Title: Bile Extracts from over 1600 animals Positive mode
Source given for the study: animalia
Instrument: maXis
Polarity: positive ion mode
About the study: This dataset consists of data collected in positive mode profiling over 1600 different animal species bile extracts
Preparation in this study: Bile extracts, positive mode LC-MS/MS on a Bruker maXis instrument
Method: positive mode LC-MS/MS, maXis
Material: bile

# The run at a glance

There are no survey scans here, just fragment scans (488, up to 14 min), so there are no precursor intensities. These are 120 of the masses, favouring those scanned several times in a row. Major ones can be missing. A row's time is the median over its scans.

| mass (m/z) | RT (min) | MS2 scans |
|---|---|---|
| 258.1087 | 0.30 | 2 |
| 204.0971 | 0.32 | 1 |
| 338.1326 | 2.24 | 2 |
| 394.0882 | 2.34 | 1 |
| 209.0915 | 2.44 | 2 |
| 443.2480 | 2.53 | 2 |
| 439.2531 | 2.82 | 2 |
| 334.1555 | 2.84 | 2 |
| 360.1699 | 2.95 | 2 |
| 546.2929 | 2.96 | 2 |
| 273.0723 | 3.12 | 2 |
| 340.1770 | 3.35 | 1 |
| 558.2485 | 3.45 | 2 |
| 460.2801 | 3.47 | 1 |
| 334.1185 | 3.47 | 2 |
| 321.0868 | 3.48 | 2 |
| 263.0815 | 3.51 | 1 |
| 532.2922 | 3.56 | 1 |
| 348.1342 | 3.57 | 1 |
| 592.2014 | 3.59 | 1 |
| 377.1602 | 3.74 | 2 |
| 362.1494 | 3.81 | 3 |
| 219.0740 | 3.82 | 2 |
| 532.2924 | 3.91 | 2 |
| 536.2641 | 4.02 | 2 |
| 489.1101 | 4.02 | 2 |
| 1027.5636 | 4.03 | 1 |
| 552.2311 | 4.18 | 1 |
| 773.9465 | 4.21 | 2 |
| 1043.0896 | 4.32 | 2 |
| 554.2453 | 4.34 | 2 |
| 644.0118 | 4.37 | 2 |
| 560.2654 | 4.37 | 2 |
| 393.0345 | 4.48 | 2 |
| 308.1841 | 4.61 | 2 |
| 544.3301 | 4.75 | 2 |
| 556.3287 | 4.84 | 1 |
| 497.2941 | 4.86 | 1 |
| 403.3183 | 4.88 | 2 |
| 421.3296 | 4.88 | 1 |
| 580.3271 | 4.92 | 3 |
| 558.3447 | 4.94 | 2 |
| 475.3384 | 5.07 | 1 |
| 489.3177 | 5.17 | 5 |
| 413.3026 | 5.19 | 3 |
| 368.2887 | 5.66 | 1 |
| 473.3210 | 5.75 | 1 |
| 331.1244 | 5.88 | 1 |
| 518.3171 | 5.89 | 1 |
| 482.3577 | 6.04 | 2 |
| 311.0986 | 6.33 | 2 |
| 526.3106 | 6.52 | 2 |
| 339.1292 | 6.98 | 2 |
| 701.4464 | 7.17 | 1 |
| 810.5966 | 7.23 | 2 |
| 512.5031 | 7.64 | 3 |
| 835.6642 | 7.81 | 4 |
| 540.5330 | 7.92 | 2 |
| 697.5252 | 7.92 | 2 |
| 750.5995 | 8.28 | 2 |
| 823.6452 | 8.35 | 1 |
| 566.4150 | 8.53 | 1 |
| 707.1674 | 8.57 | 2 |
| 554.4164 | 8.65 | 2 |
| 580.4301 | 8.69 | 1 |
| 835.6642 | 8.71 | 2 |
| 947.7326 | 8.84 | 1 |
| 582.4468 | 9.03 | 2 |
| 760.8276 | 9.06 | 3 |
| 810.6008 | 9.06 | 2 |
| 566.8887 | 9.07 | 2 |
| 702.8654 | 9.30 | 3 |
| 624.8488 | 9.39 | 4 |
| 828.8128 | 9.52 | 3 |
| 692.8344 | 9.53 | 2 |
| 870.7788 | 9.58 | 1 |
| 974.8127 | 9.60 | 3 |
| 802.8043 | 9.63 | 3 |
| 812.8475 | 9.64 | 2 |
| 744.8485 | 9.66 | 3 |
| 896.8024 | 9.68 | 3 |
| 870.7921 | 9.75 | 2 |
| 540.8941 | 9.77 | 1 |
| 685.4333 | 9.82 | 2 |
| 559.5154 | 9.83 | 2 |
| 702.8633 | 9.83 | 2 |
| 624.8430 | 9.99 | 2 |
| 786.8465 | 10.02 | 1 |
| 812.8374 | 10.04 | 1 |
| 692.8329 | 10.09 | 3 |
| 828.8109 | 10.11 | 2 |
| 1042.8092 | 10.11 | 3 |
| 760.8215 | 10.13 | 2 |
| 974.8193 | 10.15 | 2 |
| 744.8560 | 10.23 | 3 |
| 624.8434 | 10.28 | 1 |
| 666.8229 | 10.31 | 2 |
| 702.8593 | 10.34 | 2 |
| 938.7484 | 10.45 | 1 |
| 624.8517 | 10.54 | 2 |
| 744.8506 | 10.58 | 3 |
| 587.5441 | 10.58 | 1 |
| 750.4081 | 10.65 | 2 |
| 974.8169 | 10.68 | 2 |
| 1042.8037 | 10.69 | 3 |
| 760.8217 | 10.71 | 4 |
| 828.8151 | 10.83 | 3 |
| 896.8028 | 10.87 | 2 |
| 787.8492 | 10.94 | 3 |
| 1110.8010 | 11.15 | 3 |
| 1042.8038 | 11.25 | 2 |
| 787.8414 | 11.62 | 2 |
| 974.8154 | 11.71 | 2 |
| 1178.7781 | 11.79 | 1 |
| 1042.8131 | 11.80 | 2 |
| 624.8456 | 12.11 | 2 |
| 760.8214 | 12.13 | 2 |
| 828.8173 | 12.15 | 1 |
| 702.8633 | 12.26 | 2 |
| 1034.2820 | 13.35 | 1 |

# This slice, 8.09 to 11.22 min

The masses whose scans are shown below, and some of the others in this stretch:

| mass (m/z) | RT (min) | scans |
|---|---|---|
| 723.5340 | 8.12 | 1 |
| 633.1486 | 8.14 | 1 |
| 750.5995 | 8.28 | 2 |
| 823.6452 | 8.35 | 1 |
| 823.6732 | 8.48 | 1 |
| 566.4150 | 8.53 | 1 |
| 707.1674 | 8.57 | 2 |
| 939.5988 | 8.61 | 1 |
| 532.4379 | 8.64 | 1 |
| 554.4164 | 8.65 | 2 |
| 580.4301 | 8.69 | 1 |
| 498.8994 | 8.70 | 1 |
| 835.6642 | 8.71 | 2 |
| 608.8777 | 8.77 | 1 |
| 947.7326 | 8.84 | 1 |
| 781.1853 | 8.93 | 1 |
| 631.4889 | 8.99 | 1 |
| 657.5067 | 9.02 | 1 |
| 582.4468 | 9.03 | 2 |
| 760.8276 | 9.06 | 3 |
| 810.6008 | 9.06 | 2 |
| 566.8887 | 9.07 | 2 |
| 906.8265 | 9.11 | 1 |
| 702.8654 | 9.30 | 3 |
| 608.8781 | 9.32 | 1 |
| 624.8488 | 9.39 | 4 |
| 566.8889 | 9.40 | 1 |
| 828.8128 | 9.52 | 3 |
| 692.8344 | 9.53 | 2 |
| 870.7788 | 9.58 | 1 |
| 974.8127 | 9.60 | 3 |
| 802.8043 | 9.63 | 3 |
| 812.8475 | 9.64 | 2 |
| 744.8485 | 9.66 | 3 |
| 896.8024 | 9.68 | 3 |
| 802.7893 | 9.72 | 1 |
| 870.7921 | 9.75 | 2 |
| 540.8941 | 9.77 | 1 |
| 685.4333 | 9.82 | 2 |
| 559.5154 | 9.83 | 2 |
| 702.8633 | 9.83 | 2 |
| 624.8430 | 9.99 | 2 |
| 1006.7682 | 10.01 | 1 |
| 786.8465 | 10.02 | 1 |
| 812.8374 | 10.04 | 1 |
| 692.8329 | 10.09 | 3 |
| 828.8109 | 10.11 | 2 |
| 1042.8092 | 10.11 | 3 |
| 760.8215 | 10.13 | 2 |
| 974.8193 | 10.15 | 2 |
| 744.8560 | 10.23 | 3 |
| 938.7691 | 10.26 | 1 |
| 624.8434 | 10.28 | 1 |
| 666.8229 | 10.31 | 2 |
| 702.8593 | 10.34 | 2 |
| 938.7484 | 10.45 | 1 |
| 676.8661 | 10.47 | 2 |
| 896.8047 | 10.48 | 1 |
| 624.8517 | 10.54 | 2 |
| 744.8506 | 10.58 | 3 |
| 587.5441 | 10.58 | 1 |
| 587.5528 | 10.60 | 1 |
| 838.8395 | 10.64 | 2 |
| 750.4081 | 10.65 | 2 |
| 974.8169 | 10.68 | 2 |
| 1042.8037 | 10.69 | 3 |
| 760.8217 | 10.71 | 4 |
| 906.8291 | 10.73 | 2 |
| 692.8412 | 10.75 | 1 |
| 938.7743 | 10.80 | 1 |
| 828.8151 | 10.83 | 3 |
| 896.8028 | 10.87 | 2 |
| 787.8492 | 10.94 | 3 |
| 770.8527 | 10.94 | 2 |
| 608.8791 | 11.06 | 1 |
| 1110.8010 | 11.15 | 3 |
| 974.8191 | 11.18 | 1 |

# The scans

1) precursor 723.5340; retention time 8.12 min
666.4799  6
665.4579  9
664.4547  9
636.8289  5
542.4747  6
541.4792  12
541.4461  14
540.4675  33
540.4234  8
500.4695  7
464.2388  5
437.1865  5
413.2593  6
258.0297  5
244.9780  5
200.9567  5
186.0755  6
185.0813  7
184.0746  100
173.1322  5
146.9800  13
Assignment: Composition C39H77N2NaO6P+; not identified further. Estimated probability 0.97. Class: Sphingolipids.
Peak assignments: 173.1322: C13H17+ | 665.4579: C35H67N2NaO6P+ (loss of C4H10) | 666.4799: C36H70NNaO6P+ (loss of C3H7N)

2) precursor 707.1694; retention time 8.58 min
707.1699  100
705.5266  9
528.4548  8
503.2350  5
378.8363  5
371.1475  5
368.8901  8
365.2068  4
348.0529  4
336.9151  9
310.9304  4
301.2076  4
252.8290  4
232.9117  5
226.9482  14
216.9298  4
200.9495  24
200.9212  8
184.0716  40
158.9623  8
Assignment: Likely siloxane background ion. A better scan would help confirm this. Estimated probability 0.93.

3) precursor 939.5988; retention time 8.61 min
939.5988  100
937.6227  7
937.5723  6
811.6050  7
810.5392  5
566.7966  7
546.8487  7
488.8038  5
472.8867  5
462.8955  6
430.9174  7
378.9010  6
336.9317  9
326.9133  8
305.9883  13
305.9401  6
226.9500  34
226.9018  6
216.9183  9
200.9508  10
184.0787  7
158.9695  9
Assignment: Best ion formula, uncertain: C49H89NaO13P+. A better scan would help confirm this.

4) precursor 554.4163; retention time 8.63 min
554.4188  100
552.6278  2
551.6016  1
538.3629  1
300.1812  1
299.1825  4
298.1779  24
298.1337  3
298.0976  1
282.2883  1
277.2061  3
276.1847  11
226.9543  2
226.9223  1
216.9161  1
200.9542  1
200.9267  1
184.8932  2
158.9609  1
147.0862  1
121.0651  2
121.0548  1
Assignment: Ion C33H57NNaO4+, likely [M+Na]+ of C33H57NO4; structure open. A better scan would help confirm this. Estimated probability 0.91.
Peak assignments: 121.0651: C8H9O+ | 554.4188: C33H57NNaO4+ precursor

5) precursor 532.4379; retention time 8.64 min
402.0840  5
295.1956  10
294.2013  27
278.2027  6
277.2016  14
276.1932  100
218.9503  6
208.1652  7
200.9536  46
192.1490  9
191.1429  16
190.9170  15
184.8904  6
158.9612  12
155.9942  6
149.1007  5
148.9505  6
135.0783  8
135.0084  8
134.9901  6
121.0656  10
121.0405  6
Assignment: Elutes with scan 4, and the two masses fit one molecule, C33H57NO4, as [M+Na]+ there and [M+H]+ here. That would make the ion C33H58NO4+.
Peak assignments: 121.0656: C8H9O+ | 191.1429: C13H19O+ | 276.1932: C17H26NO2+

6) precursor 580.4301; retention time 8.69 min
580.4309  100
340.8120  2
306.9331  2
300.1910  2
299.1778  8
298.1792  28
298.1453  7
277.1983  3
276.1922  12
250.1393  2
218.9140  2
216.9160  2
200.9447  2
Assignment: Ranked ion formulas (unconfirmed): C30H63NO7P+ 0.29. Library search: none.

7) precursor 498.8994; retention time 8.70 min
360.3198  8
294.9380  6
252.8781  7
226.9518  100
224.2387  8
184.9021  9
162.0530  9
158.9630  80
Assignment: Likely salt cluster ion. Estimated probability 0.80.

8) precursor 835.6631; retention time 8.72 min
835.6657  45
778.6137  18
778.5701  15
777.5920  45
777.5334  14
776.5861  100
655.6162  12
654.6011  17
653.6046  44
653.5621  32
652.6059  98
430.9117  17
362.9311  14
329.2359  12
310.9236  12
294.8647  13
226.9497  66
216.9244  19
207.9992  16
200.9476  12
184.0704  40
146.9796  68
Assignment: Likely the lipid SM 42:2;O2 (C47H93N2O6P, [M+Na]+). Estimated probability 0.84.
Peak assignments: 776.5861: C44H84NNaO6P+ (loss of C3H9N) | 778.6137: C44H86NNaO6P+ (loss of C3H7N) | 835.6657: C47H93N2NaO6P+ precursor

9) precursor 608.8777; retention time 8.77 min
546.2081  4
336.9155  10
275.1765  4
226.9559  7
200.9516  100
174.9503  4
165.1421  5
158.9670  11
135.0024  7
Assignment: Likely inorganic or metal-containing ion. Estimated probability 0.80.

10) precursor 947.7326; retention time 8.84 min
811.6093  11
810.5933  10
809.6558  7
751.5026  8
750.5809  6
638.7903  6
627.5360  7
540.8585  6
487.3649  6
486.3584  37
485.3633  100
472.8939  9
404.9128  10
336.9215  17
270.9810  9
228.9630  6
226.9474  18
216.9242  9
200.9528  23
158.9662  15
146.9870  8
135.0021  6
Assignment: Best ion formula, uncertain: C58H100NaO8+. This ion alone may not settle the call. Estimated probability 0.57.
Peak assignments: 809.6558: C50H90NaO6+ (loss of C8H10O2)

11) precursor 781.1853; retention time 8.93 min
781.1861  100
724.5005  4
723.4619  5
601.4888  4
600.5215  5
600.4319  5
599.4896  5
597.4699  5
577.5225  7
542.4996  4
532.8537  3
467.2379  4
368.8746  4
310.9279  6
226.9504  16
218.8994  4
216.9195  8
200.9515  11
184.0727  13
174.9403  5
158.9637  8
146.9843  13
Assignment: Likely siloxane background ion. A better scan would help confirm this. Estimated probability 0.93.

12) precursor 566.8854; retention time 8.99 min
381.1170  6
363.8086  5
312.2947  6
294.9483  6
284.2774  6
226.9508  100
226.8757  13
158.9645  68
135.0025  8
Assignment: Likely salt cluster ion. Estimated probability 0.80.

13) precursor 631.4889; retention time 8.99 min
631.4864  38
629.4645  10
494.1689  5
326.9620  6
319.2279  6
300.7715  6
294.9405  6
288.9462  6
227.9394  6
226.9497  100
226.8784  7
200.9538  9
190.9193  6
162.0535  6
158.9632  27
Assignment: Composition C37H68NaO6+; not identified further. A better scan would help confirm this. Much of the strong signal is not assigned to this ion.

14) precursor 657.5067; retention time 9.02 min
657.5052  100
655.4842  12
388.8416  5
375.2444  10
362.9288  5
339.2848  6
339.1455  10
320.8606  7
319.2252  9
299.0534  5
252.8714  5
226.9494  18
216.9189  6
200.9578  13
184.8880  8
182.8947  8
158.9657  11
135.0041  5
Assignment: Composition C39H70NaO6+; not identified further. A better scan would help confirm this.

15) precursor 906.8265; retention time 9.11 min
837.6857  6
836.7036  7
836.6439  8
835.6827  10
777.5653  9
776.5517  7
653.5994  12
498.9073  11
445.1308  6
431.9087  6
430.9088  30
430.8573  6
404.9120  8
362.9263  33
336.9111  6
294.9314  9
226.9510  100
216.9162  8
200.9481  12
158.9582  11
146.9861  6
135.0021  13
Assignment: Likely salt cluster ion. A better scan would help confirm this. Estimated probability 0.88.

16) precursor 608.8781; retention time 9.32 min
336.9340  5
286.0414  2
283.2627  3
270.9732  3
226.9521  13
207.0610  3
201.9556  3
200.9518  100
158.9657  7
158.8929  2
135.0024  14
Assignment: Likely inorganic or metal-containing ion. Estimated probability 0.80.

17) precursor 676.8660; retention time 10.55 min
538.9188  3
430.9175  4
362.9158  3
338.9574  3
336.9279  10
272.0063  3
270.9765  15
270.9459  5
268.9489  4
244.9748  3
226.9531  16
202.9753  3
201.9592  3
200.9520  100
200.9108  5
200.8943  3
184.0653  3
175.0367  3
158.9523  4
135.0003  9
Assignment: Likely inorganic or metal-containing ion. Estimated probability 0.80.

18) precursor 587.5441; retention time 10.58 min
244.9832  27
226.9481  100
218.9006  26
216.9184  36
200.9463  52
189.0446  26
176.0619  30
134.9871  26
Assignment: Likely inorganic or metal-containing ion. A better scan would help confirm this. Estimated probability 0.78.

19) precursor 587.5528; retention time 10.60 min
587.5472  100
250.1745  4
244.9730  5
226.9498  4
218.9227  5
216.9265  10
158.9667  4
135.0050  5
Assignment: Likely inorganic or metal-containing ion. Estimated probability 0.80.

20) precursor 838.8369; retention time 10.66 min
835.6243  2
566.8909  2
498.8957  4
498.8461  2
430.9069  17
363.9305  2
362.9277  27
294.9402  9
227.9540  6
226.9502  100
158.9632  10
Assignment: Likely salt cluster ion. Estimated probability 0.89.

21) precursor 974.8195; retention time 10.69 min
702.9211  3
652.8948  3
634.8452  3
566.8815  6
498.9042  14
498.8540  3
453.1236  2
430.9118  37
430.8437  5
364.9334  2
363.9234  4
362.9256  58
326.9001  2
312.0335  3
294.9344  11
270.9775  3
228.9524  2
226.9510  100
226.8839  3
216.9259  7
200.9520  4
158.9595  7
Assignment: Likely salt cluster ion. Estimated probability 0.65.

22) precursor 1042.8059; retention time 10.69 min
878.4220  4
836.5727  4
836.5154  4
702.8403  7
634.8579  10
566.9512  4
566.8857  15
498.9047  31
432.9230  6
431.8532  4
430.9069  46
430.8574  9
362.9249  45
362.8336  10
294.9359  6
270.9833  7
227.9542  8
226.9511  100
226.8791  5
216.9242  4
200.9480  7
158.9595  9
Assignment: Likely salt cluster ion. Estimated probability 0.94.

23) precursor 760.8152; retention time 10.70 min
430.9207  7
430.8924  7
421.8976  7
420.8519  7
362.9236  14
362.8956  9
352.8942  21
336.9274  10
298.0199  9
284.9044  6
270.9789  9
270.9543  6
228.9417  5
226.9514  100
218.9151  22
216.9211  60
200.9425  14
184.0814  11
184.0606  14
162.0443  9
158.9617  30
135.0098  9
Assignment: Likely salt cluster ion: C10H10O20ClNa12+. Estimated probability 0.61.

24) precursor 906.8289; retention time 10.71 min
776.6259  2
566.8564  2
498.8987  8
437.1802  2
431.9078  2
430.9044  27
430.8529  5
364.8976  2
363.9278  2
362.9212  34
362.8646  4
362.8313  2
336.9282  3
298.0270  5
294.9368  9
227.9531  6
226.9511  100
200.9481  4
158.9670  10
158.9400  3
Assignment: Likely salt cluster ion. A better scan would help confirm this. Estimated probability 0.88.

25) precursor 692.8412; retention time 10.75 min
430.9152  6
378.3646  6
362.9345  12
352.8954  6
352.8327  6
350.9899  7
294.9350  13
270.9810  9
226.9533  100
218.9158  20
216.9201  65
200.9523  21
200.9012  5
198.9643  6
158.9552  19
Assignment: Likely inorganic or metal-containing ion. Estimated probability 0.80.

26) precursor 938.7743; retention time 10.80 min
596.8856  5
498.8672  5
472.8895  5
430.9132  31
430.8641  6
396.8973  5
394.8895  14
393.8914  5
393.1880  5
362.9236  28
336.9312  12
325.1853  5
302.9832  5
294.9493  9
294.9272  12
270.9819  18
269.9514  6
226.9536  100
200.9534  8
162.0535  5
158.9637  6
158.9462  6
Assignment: Best ion formula, uncertain: C57H105NNaO7+. This ion alone may not settle the call. Much of the strong signal is not assigned to this ion.

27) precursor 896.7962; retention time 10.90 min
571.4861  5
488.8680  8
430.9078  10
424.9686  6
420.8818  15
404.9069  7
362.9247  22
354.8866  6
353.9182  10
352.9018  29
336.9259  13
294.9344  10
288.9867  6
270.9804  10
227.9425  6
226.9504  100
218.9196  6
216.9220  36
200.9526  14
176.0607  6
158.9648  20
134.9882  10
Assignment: Likely salt cluster ion: C11H13N2O26Na10K2+. Estimated probability 0.59.

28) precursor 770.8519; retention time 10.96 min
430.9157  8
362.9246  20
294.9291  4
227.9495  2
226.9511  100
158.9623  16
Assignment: Likely salt cluster ion. A better scan would help confirm this. Estimated probability 0.88.

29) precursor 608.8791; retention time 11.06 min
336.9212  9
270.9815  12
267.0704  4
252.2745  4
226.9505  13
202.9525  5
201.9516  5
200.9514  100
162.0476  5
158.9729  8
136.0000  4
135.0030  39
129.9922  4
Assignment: Likely inorganic or metal-containing ion. Estimated probability 0.80.

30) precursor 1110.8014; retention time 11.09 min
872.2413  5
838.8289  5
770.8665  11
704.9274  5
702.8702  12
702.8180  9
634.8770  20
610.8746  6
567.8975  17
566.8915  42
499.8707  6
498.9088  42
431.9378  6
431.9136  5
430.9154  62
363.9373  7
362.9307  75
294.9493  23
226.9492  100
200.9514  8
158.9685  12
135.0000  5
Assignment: Likely salt cluster ion: C16H12O28F6Na15+. Estimated probability 0.65.

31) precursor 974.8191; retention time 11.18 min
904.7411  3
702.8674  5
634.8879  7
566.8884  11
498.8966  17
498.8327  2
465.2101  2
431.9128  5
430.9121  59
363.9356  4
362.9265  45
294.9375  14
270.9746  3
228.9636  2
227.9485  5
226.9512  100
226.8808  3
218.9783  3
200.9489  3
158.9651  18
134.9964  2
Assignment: Likely salt cluster ion. Estimated probability 0.65.

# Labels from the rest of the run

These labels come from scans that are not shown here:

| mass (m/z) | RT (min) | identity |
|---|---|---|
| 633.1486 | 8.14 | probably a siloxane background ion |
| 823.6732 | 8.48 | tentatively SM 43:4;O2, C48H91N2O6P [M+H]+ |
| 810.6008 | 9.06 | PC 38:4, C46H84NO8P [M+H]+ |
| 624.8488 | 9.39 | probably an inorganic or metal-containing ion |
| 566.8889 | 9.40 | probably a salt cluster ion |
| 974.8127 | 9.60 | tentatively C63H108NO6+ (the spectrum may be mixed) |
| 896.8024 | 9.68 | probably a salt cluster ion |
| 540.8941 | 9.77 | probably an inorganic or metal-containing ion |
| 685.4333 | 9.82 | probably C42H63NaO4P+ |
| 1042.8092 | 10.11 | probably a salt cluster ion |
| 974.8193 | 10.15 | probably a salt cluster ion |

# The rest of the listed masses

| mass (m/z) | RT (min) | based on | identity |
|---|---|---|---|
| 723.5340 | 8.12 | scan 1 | C39H77N2NaO6P+ |
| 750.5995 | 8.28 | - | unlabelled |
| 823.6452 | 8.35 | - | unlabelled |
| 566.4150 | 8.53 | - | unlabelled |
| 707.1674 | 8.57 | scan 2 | probably a siloxane background ion |
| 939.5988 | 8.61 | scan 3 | tentatively C49H89NaO13P+ |
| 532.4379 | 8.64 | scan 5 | probably C33H57NO4 [M+H]+ |
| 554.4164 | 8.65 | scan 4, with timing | probably [M+Na]+ of the molecule that gives 532.4379 (C33H57NO4) |
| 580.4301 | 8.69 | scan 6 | unlabelled |
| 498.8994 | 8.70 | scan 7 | probably a salt cluster ion |
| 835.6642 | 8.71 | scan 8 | likely SM 42:2;O2, C47H93N2O6P [M+Na]+ |
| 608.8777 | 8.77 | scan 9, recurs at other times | probably an inorganic or metal-containing ion (perhaps background, or a peak's tail) |
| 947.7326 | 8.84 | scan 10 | tentatively C58H100NaO8+ |
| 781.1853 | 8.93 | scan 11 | probably a siloxane background ion |
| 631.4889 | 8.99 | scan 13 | probably C37H68NaO6+ (the spectrum may be mixed) |
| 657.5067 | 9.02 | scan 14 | probably C39H70NaO6+ |
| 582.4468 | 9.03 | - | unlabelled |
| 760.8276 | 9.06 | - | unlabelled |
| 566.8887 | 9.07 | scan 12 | probably a salt cluster ion |
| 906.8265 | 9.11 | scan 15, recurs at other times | probably a salt cluster ion (perhaps background, or a peak's tail) |
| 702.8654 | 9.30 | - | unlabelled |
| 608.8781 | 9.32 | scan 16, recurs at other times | probably an inorganic or metal-containing ion (perhaps background, or a peak's tail) |
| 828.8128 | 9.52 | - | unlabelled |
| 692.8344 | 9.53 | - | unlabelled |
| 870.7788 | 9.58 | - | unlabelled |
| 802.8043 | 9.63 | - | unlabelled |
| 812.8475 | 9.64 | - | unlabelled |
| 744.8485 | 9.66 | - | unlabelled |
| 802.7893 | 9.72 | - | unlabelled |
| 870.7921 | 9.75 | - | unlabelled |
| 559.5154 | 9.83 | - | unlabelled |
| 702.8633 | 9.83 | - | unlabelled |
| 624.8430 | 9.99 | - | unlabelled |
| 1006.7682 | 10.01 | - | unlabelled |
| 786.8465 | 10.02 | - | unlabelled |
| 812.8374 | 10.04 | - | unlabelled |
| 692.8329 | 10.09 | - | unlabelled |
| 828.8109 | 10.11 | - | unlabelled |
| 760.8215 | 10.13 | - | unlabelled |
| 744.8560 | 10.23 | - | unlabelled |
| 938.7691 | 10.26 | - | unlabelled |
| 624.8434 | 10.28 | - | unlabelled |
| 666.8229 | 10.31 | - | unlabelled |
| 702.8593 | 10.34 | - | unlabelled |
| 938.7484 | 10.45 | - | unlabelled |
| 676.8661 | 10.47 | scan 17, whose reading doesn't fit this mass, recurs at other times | unlabelled (perhaps background, or a peak's tail) |
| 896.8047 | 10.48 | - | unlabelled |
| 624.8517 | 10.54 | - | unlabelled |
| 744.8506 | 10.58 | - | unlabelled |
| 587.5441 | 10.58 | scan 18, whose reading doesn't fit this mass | unlabelled |
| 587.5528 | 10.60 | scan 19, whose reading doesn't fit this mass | unlabelled |
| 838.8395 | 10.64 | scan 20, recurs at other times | probably a salt cluster ion (perhaps background, or a peak's tail) |
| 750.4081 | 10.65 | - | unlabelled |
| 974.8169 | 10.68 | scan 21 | probably a salt cluster ion |
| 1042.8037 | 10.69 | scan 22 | probably a salt cluster ion |
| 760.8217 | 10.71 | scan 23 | probably a salt cluster ion |
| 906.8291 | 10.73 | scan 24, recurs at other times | probably a salt cluster ion (perhaps background, or a peak's tail) |
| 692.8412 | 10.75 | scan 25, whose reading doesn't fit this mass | unlabelled |
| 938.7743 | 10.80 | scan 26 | tentatively C57H105NNaO7+ (the spectrum may be mixed) |
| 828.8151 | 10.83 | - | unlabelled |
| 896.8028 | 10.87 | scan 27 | probably a salt cluster ion |
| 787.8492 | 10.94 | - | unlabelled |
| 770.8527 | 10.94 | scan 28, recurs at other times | probably a salt cluster ion (perhaps background, or a peak's tail) |
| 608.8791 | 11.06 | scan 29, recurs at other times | probably an inorganic or metal-containing ion (perhaps background, or a peak's tail) |
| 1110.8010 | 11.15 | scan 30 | probably a salt cluster ion |
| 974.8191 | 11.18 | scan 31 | probably a salt cluster ion |

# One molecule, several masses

- At 8.64 min, 2 masses probably come from one molecule, C33H57NO4: 532.4379 [M+H]+ and 554.4164 [M+Na]+.